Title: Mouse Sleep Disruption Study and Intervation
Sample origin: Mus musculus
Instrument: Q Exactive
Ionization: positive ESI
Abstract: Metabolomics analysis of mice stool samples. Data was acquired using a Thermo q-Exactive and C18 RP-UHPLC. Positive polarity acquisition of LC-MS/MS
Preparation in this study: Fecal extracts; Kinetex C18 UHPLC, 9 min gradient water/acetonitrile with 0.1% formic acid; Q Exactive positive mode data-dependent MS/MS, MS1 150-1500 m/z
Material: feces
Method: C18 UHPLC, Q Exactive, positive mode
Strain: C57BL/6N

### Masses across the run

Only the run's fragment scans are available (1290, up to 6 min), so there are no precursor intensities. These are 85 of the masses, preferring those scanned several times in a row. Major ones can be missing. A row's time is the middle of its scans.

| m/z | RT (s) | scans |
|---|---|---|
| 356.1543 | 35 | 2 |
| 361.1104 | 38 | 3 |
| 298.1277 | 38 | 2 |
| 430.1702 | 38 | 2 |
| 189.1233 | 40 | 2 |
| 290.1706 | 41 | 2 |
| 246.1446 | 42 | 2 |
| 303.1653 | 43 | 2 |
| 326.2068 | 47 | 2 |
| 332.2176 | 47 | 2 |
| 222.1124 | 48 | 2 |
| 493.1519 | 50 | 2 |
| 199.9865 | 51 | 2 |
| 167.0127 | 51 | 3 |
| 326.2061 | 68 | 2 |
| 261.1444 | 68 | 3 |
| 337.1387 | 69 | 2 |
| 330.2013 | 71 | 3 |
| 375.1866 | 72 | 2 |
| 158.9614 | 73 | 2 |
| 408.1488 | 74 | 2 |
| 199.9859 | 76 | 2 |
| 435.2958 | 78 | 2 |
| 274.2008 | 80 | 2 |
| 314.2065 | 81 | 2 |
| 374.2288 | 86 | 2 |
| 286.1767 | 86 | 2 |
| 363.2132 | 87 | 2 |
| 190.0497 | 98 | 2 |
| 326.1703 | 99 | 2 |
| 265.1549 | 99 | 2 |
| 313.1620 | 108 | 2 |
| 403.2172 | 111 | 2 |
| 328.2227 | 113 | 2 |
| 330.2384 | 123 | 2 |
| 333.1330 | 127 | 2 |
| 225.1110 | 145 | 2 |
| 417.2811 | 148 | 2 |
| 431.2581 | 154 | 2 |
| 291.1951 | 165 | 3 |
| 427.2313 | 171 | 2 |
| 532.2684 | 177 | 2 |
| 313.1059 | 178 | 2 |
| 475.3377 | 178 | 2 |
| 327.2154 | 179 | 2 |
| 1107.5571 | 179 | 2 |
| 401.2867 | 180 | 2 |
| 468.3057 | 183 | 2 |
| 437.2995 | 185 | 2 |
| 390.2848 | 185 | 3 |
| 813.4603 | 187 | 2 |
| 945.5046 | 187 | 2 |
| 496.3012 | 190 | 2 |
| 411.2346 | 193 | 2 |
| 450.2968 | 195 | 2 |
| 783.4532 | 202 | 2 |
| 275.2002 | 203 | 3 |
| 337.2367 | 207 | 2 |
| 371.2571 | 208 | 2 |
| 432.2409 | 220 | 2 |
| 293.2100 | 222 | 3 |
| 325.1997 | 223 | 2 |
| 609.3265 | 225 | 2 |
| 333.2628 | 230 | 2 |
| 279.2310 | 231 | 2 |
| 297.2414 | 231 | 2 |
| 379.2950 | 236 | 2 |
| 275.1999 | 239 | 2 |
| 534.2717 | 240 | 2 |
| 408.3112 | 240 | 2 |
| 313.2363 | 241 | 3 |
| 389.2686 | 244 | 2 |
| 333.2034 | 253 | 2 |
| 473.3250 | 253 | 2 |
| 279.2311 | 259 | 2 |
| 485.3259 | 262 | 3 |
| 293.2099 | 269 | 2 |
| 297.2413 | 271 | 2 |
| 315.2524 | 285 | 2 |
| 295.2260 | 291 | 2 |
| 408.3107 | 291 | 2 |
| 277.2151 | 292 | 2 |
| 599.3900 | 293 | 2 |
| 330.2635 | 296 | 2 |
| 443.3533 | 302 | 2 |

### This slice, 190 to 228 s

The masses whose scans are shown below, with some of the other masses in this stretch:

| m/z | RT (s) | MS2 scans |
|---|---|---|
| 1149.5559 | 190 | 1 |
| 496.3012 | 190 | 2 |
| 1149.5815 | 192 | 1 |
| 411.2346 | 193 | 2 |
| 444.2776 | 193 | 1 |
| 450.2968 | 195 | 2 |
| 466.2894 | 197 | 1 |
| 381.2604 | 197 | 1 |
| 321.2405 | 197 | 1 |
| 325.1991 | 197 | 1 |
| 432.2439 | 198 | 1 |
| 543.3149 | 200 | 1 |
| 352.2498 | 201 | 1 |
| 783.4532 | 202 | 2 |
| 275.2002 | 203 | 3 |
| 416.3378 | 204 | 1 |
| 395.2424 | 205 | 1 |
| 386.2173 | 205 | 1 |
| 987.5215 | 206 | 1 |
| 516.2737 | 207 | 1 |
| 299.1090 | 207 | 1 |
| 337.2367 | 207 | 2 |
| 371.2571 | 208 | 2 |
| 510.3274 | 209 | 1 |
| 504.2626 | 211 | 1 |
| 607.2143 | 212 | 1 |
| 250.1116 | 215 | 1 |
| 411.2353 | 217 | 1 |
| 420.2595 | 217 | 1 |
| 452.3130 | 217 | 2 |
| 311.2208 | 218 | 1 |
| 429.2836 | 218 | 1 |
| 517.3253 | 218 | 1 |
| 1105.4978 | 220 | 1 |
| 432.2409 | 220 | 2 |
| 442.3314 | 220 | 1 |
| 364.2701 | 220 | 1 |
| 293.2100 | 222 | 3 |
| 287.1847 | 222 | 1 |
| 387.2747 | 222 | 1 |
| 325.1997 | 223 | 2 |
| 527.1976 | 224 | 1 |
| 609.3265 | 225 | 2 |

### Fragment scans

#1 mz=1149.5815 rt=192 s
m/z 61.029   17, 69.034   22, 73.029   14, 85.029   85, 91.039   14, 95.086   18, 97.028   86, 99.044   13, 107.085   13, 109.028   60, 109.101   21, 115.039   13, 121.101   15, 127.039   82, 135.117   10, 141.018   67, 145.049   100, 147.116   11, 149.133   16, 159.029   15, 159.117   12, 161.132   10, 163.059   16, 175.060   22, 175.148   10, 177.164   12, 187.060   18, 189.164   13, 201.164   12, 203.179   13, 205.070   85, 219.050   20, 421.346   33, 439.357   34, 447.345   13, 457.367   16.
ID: Ion formula probably C54H82N10NaO16+. Another ion of the same compound would help confirm this. (p = 0.62).
Annotated peaks:
m/z 203.179 C15H23+
m/z 201.164 C15H21+
m/z 189.164 C14H21+
m/z 177.164 C13H21+
m/z 175.148 C13H19+
m/z 161.132 C12H17+
m/z 159.117 C12H15+
m/z 149.133 C11H17+
m/z 147.116 C11H15+
m/z 135.117 C10H15+
m/z 127.039 C6H7O3+
m/z 121.101 C9H13+
m/z 115.039 C5H7O3+
m/z 109.101 C8H13+
m/z 109.028 C6H5O2+
m/z 107.085 C8H11+
m/z 99.044 C5H7O2+
m/z 97.028 C5H5O2+
m/z 95.086 C7H11+
m/z 91.039 C3H7O3+
m/z 85.029 C4H5O2+
m/z 73.029 C3H5O2+
m/z 69.034 C4H5O+
m/z 61.029 C2H5O2+

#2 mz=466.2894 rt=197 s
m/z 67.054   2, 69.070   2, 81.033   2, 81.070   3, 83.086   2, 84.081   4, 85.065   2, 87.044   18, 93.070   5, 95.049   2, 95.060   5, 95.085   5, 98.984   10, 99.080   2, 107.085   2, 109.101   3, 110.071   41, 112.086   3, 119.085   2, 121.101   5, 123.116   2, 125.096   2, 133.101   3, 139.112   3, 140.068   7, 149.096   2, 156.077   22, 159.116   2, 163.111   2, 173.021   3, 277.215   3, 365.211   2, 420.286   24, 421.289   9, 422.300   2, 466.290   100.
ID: Ion formula probably C24H40N3O6+. (p = 0.64).
Annotated peaks:
m/z 466.290 precursor
m/z 422.300 C23H40N3O4+ (loss of CO2)
m/z 420.286 C23H38N3O4+ (loss of CH2O2)
m/z 277.215 C18H29O2+
m/z 163.111 C11H15O+
m/z 159.116 C12H15+
m/z 156.077 C6H10N3O2+
m/z 149.096 C10H13O+
m/z 139.112 C9H15O+
m/z 133.101 C10H13+
m/z 125.096 C8H13O+
m/z 123.116 C9H15+
m/z 121.101 C9H13+
m/z 119.085 C9H11+
m/z 112.086 C5H10N3+
m/z 110.071 C5H8N3+
m/z 109.101 C8H13+
m/z 107.085 C8H11+
m/z 99.080 C6H11O+
m/z 95.085 C7H11+
m/z 95.060 C5H7N2+
m/z 95.049 C6H7O+
m/z 93.070 C7H9+
m/z 87.044 C4H7O2+
m/z 85.065 C5H9O+
m/z 84.081 C5H10N+
m/z 83.086 C6H11+
m/z 81.070 C6H9+
m/z 81.033 C5H5O+
m/z 69.070 C5H9+
m/z 67.054 C5H7+

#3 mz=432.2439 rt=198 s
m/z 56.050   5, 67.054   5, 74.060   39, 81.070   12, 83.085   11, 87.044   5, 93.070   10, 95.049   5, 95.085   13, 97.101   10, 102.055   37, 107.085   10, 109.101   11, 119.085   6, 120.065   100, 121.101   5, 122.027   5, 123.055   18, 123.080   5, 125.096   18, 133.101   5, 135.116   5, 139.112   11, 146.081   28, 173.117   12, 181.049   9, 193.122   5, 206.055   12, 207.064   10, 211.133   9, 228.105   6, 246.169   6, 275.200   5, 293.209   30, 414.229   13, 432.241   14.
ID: Ion formula probably C21H38NO6S+. (p = 0.74).
Annotated peaks:
m/z 432.241 precursor
m/z 414.229 C21H36NO5S+ (loss of H2O)
m/z 293.209 C18H29O3+
m/z 275.200 C18H27O2+
m/z 246.169 C12H24NO4+
m/z 228.105 C11H18NO2S+
m/z 211.133 C12H19O3+
m/z 207.064 C11H11O4+
m/z 193.122 C12H17O2+
m/z 181.049 C9H9O4+
m/z 173.117 C9H17O3+
m/z 146.081 C6H12NO3+
m/z 139.112 C9H15O+
m/z 135.116 C10H15+
m/z 133.101 C10H13+
m/z 125.096 C8H13O+
m/z 123.080 C8H11O+
m/z 122.027 C3H8NO2S+
m/z 121.101 C9H13+
m/z 120.065 C4H10NO3+
m/z 119.085 C9H11+
m/z 109.101 C8H13+
m/z 107.085 C8H11+
m/z 102.055 C4H8NO2+
m/z 97.101 C7H13+
m/z 95.085 C7H11+
m/z 95.049 C6H7O+
m/z 93.070 C7H9+
m/z 87.044 C4H7O2+
m/z 83.085 C6H11+
m/z 81.070 C6H9+
m/z 74.060 C3H8NO+
m/z 67.054 C5H7+
m/z 56.050 C3H6N+

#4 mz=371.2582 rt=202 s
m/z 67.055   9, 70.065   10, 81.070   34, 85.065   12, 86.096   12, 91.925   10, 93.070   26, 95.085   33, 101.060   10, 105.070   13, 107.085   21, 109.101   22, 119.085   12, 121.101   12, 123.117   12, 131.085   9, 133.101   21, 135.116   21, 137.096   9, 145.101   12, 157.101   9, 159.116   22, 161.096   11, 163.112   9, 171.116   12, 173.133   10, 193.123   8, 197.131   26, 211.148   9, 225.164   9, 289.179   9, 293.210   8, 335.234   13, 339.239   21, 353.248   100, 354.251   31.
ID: Mass differences fit H2O to 353.248. Low-mass fragments fit 173.133 C13H17+, 171.116 C13H15+, 159.116 C12H15+, 157.101 C12H13+, 145.101 C11H13+, 135.116 C10H15+, 133.101 C10H13+, 131.085 C10H11+, 123.117 C9H15+, 121.101 C9H13+, 119.085 C9H11+, 109.101 C8H13+, 107.085 C8H11+, 105.070 C8H9+, 95.085 C7H11+, 93.070 C7H9+, 86.096 C5H12N+, 81.070 C6H9+, 70.065 C4H8N+, 67.055 C5H7+. Formula: undetermined. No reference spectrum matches.

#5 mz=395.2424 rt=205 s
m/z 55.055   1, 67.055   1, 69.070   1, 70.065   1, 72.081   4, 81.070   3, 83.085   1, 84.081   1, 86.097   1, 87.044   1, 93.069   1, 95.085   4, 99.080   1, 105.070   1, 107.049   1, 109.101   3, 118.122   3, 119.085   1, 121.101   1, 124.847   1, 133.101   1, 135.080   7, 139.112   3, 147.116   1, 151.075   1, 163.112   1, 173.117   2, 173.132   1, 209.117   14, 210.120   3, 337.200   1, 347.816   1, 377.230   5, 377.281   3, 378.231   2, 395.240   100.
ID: Ion formula probably C20H36NaO6+. This scan alone may not settle the call. (p = 0.69).
Annotated peaks:
m/z 395.240 precursor
m/z 377.230 C20H34NaO5+ (loss of H2O)
m/z 209.117 C12H17O3+
m/z 173.132 C13H17+
m/z 173.117 C9H17O3+
m/z 163.112 C11H15O+
m/z 151.075 C9H11O2+
m/z 147.116 C11H15+
m/z 139.112 C9H15O+
m/z 135.080 C9H11O+
m/z 133.101 C10H13+
m/z 121.101 C9H13+
m/z 119.085 C9H11+
m/z 109.101 C8H13+
m/z 107.049 C7H7O+
m/z 105.070 C8H9+
m/z 99.080 C6H11O+
m/z 95.085 C7H11+
m/z 93.069 C7H9+
m/z 87.044 C4H7O2+
m/z 83.085 C6H11+
m/z 81.070 C6H9+
m/z 69.070 C5H9+
m/z 67.055 C5H7+
m/z 55.055 C4H7+

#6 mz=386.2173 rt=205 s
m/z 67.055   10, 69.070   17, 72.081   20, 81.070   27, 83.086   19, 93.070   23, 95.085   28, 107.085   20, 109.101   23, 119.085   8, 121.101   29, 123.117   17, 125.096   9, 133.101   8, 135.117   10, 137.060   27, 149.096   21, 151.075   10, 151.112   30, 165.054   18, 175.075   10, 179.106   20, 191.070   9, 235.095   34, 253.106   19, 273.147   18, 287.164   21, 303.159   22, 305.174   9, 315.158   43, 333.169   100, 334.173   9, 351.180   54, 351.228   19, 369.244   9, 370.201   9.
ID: Ion formula probably C19H32NO7+. (p = 0.57).
Annotated peaks:
m/z 351.180 C19H27O6+ (loss of H2O + NH3)
m/z 333.169 C19H25O5+ (loss of 2 H2O + NH3)
m/z 315.158 C19H23O4+
m/z 305.174 C18H25O4+
m/z 303.159 C18H23O4+
m/z 287.164 C18H23O3+
m/z 273.147 C17H21O3+
m/z 253.106 C13H17O5+
m/z 191.070 C11H11O3+
m/z 179.106 C11H15O2+
m/z 175.075 C11H11O2+
m/z 165.054 C9H9O3+
m/z 151.112 C10H15O+
m/z 151.075 C9H11O2+
m/z 149.096 C10H13O+
m/z 137.060 C8H9O2+
m/z 135.117 C10H15+
m/z 133.101 C10H13+
m/z 125.096 C8H13O+
m/z 123.117 C9H15+
m/z 121.101 C9H13+
m/z 119.085 C9H11+
m/z 109.101 C8H13+
m/z 107.085 C8H11+
m/z 95.085 C7H11+
m/z 93.070 C7H9+
m/z 83.086 C6H11+
m/z 81.070 C6H9+
m/z 72.081 C4H10N+
m/z 69.070 C5H9+
m/z 67.055 C5H7+

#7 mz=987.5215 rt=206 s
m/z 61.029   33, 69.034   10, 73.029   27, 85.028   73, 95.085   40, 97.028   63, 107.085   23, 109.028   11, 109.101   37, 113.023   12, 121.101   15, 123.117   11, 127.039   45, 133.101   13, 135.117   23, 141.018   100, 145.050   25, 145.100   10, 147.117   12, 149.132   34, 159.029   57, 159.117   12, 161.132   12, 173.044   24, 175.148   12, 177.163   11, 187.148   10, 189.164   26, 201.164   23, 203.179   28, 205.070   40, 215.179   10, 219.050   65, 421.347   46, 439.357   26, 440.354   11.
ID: Ion formula probably C49H79O20+. (p = 0.89).
Annotated peaks:
m/z 439.357 C30H47O2+
m/z 421.347 C30H45O+
m/z 219.050 C8H11O7+
m/z 215.179 C16H23+
m/z 205.070 C8H13O6+
m/z 203.179 C15H23+
m/z 201.164 C15H21+
m/z 189.164 C14H21+
m/z 187.148 C14H19+
m/z 177.163 C13H21+
m/z 175.148 C13H19+
m/z 173.044 C7H9O5+
m/z 161.132 C12H17+
m/z 159.117 C12H15+
m/z 159.029 C6H7O5+
m/z 149.132 C11H17+
m/z 147.117 C11H15+
m/z 145.100 C11H13+
m/z 145.050 C6H9O4+
m/z 141.018 C6H5O4+
m/z 135.117 C10H15+
m/z 133.101 C10H13+
m/z 127.039 C6H7O3+
m/z 123.117 C9H15+
m/z 121.101 C9H13+
m/z 113.023 C5H5O3+
m/z 109.101 C8H13+
m/z 109.028 C6H5O2+
m/z 107.085 C8H11+
m/z 97.028 C5H5O2+
m/z 95.085 C7H11+
m/z 85.028 C4H5O2+
m/z 73.029 C3H5O2+
m/z 69.034 C4H5O+
m/z 61.029 C2H5O2+

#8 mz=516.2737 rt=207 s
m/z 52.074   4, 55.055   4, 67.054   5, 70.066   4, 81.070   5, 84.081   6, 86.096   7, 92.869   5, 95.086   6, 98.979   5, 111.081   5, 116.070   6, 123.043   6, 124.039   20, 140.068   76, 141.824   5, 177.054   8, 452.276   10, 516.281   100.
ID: Low-mass fragments fit 116.070 C5H10NO2+, 95.086 C7H11+, 86.096 C5H12N+, 84.081 C5H10N+, 81.070 C6H9+, 70.066 C4H8N+, 67.054 C5H7+, 55.055 C4H7+. Formula: undetermined. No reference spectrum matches.

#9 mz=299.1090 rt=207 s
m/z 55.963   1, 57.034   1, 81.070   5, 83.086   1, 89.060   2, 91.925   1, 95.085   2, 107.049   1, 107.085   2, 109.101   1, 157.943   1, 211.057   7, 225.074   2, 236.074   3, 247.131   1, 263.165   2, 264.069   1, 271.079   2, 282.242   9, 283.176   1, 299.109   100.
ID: Ion formula probably C12H20NaO7+. (p = 0.55).
Annotated peaks:
m/z 299.109 precursor
m/z 271.079 C10H16NaO7+ (loss of C2H4)
m/z 225.074 C9H14NaO5+ (loss of C3H6O2)
m/z 211.057 C8H12NaO5+ (loss of C4H8O2)
m/z 109.101 C8H13+
m/z 107.085 C8H11+
m/z 107.049 C7H7O+
m/z 95.085 C7H11+
m/z 89.060 C4H9O2+
m/z 83.086 C6H11+
m/z 81.070 C6H9+
m/z 57.034 C3H5O+

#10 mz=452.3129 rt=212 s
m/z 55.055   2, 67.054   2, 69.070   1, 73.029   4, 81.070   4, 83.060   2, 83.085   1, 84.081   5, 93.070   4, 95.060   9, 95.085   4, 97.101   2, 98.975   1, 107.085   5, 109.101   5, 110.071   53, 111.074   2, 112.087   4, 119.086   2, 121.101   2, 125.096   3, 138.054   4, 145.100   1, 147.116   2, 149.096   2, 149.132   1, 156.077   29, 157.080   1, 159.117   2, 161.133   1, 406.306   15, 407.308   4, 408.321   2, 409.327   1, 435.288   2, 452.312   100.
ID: C24H42N3O5+; most likely C24H41N3O5 as [M+H]+. No structure assigned. (p = 0.88). Class: Carboxylic acids and derivatives.
Annotated peaks:
m/z 452.312 precursor
m/z 406.306 C23H40N3O3+ (loss of CH2O2)
m/z 156.077 C6H10N3O2+
m/z 138.054 C7H8NO2+
m/z 125.096 C8H13O+
m/z 112.087 C5H10N3+
m/z 110.071 C5H8N3+
m/z 109.101 C8H13+
m/z 107.085 C8H11+
m/z 95.085 C7H11+
m/z 95.060 C5H7N2+
m/z 93.070 C7H9+
m/z 84.081 C5H10N+
m/z 81.070 C6H9+
m/z 73.029 C3H5O2+
Candidates for C24H41N3O5 [M+H]+, with the chance of each:
O=C(O)CCCCCCCCCCCCCCCCC(=O)NC(Cc1cnc[nH]1)C(=O)O (in silico), p=0.09
O=C(CCCCCCCC1OC1CCCCCCCCO)NC(Cc1cnc[nH]1)C(=O)O (in silico), p=0.05
something else, p=0.86

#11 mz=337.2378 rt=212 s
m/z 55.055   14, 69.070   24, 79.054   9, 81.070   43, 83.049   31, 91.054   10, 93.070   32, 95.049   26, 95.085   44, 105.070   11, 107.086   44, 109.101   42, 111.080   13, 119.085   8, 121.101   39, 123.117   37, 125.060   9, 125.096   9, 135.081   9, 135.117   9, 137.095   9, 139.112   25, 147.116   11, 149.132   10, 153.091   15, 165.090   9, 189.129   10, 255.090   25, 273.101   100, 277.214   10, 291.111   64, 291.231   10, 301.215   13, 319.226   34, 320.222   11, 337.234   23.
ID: C20H33O4+; most likely C20H32O4 as [M+H]+. No structure assigned. (p = 0.73).
Annotated peaks:
m/z 337.234 precursor
m/z 319.226 C20H31O3+ (loss of H2O)
m/z 301.215 C20H29O2+ (loss of 2 H2O)
m/z 291.231 C19H31O2+ (loss of CH2O2)
m/z 277.214 C18H29O2+ (loss of C2H4O2)
m/z 165.090 C10H13O2+
m/z 153.091 C9H13O2+
m/z 149.132 C11H17+
m/z 147.116 C11H15+
m/z 139.112 C9H15O+
m/z 137.095 C9H13O+
m/z 135.117 C10H15+
m/z 135.081 C9H11O+
m/z 125.096 C8H13O+
m/z 125.060 C7H9O2+
m/z 123.117 C9H15+
m/z 121.101 C9H13+
m/z 119.085 C9H11+
m/z 111.080 C7H11O+
m/z 109.101 C8H13+
m/z 107.086 C8H11+
m/z 105.070 C8H9+
m/z 95.085 C7H11+
m/z 95.049 C6H7O+
m/z 93.070 C7H9+
m/z 91.054 C7H7+
m/z 83.049 C5H7O+
m/z 81.070 C6H9+
m/z 79.054 C6H7+
m/z 69.070 C5H9+
m/z 55.055 C4H7+

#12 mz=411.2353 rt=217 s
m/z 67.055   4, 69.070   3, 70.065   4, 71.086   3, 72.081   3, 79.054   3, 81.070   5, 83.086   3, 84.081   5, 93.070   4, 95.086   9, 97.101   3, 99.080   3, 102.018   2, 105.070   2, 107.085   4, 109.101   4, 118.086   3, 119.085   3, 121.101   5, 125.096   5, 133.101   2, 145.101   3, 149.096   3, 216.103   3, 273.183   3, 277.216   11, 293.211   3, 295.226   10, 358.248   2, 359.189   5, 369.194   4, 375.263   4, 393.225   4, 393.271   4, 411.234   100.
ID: Mass differences fit H2O to 393.225. Low-mass fragments fit 145.101 C11H13+, 133.101 C10H13+, 121.101 C9H13+, 119.085 C9H11+, 118.086 C5H12NO2+, 109.101 C8H13+, 107.085 C8H11+, 105.070 C8H9+, 102.018 C3H4NO3+, 97.101 C7H13+, 95.086 C7H11+, 93.070 C7H9+, 84.081 C5H10N+, 83.086 C6H11+, 81.070 C6H9+, 79.054 C6H7+, 72.081 C4H10N+, 71.086 C5H11+, 70.065 C4H8N+, 69.070 C5H9+, 67.055 C5H7+. Formula: undetermined. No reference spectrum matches.

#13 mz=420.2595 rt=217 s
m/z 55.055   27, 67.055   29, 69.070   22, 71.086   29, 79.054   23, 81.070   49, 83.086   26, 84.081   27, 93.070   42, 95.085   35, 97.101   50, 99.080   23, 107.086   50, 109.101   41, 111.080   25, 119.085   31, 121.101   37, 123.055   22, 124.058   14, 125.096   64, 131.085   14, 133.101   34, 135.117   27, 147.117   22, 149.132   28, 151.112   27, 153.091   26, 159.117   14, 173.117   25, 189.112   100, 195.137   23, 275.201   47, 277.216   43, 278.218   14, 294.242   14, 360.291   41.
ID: Ion formula probably C20H38NO8+. (p = 0.70).
Annotated peaks:
m/z 294.242 C18H32NO2+
m/z 277.216 C18H29O2+
m/z 275.201 C18H27O2+
m/z 195.137 C12H19O2+
m/z 189.112 C9H17O4+
m/z 173.117 C9H17O3+
m/z 159.117 C12H15+
m/z 153.091 C9H13O2+
m/z 151.112 C10H15O+
m/z 149.132 C11H17+
m/z 147.117 C11H15+
m/z 135.117 C10H15+
m/z 133.101 C10H13+
m/z 131.085 C10H11+
m/z 125.096 C8H13O+
m/z 121.101 C9H13+
m/z 119.085 C9H11+
m/z 111.080 C7H11O+
m/z 109.101 C8H13+
m/z 107.086 C8H11+
m/z 99.080 C6H11O+
m/z 97.101 C7H13+
m/z 95.085 C7H11+
m/z 93.070 C7H9+
m/z 83.086 C6H11+
m/z 81.070 C6H9+
m/z 79.054 C6H7+
m/z 71.086 C5H11+
m/z 69.070 C5H9+
m/z 67.055 C5H7+
m/z 55.055 C4H7+

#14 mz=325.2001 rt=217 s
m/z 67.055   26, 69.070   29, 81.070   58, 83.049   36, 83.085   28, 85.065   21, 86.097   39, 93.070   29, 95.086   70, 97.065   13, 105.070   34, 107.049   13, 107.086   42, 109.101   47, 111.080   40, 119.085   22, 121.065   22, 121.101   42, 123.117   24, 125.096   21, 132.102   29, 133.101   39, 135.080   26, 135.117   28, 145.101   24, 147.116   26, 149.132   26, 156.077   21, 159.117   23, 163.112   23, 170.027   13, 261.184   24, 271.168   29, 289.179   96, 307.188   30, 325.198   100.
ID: Mass differences fit 2 H2O to 289.179, 3 H2O to 271.168, CH2O2 + H2O to 261.184. Low-mass fragments fit 159.117 C12H15+, 149.132 C11H17+, 147.116 C11H15+, 145.101 C11H13+, 135.117 C10H15+, 133.101 C10H13+, 123.117 C9H15+, 121.101 C9H13+, 119.085 C9H11+, 109.101 C8H13+, 107.086 C8H11+, 105.070 C8H9+, 95.086 C7H11+, 93.070 C7H9+, 86.097 C5H12N+, 83.085 C6H11+, 81.070 C6H9+, 69.070 C5H9+, 67.055 C5H7+. Formula: undetermined. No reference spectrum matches.

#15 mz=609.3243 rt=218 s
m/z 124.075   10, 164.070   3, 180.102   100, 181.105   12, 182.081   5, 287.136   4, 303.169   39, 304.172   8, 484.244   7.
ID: C33H45N4O7+; most likely C33H44N4O7 as [M+H]+. No structure assigned. (p = 0.87). Class: Tetrapyrroles and derivatives.
Annotated peaks:
m/z 484.244 C26H34N3O6+
m/z 303.169 C17H23N2O3+
m/z 182.081 C9H12NO3+
m/z 180.102 C10H14NO2+
m/z 124.075 C7H10NO+

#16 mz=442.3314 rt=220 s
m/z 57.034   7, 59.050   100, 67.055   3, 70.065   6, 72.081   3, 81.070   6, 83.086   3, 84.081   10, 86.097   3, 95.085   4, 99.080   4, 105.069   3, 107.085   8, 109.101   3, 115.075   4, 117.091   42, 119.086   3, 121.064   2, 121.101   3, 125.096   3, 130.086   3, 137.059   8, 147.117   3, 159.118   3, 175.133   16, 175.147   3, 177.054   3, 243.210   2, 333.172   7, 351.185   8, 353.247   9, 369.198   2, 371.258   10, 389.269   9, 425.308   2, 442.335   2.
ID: Candidate ion formulas, none certain: C28H44NO3+, score 0.88. Top candidate: [M+H]+ of C28H43NO3. Under C28H44NO3+: assigned ions: 371.258 C24H35O3+, 353.247 C24H33O2+, 175.133 C9H19O3+, 137.059 C8H9O2+, 117.091 C6H13O2+, 107.085 C8H11+, 99.080 C6H11O+, 84.081 C5H10N+, 81.070 C6H9+, 70.065 C4H8N+, 59.050 C3H7O+, 57.034 C3H5O+. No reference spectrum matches.

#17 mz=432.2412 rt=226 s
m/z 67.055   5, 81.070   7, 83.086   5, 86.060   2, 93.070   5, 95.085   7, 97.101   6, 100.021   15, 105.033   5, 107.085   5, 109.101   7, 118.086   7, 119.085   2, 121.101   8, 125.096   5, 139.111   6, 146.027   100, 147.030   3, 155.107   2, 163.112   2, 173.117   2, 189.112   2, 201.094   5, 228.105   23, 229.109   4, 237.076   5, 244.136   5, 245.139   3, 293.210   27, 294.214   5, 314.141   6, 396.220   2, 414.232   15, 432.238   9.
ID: C21H38NO6S+; most likely C21H37NO6S as [M+H]+. No structure assigned. This scan alone may not settle the call. (p = 0.73).
Annotated peaks:
m/z 432.238 precursor
m/z 414.232 C21H36NO5S+ (loss of H2O)
m/z 314.141 C15H24NO4S+
m/z 293.210 C18H29O3+
m/z 244.136 C12H22NO2S+
m/z 237.076 C12H13O5+
m/z 228.105 C11H18NO2S+
m/z 201.094 C10H17O2S+
m/z 146.027 C5H8NO2S+
m/z 139.111 C9H15O+
m/z 125.096 C8H13O+
m/z 121.101 C9H13+
m/z 118.086 C5H12NO2+
m/z 109.101 C8H13+
m/z 107.085 C8H11+
m/z 105.033 C7H5O+
m/z 100.021 C4H6NS+
m/z 97.101 C7H13+
m/z 95.085 C7H11+
m/z 93.070 C7H9+
m/z 83.086 C6H11+
m/z 81.070 C6H9+
m/z 67.055 C5H7+

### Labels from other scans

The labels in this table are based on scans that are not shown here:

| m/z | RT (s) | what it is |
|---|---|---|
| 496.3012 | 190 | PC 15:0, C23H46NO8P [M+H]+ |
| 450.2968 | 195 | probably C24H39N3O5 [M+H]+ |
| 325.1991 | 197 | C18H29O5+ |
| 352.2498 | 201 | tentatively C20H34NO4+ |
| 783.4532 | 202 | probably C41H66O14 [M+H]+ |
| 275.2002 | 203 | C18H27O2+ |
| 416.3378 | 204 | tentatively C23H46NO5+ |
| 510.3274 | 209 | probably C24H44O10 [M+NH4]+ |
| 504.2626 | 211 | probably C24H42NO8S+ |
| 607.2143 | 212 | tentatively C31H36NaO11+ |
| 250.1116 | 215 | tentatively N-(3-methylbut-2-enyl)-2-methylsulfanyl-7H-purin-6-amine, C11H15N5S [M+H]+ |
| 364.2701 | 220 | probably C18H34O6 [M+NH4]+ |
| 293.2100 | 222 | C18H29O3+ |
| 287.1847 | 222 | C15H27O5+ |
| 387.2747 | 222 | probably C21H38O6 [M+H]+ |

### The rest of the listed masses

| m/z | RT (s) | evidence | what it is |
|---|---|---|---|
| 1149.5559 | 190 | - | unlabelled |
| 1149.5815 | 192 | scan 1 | tentatively C54H82N10NaO16+ |
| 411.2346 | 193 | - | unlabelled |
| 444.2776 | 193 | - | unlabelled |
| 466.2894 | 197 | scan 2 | tentatively C24H40N3O6+ |
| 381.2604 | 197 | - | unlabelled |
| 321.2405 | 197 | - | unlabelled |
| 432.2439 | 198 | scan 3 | tentatively C21H38NO6S+ |
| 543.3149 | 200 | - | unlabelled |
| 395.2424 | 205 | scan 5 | tentatively C20H36NaO6+ |
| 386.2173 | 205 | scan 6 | tentatively C19H32NO7+ |
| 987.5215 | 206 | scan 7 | tentatively C49H79O20+ |
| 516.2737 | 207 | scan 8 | unlabelled |
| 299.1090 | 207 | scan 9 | tentatively C12H20NaO7+ |
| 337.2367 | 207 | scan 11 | probably C20H32O4 [M+H]+ |
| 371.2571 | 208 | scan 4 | unlabelled |
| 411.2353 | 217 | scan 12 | unlabelled |
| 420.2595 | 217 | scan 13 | tentatively C20H38NO8+ |
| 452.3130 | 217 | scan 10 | probably C24H41N3O5 [M+H]+ |
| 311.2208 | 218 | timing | probably [M+H-2H2O]+ of the molecule that gives 364.2701 (C18H34O6) |
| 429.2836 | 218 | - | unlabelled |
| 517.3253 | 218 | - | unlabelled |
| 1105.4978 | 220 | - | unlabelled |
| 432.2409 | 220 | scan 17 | probably C21H37NO6S [M+H]+ |
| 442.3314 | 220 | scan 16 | unlabelled |
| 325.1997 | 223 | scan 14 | unlabelled |
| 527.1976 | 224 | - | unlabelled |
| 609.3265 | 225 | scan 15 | probably C33H44N4O7 [M+H]+ |

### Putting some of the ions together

- At 220 s, 2 masses probably come from one molecule, C18H34O6: 364.2701 [M+NH4]+ and 311.2208 [M+H-2H2O]+.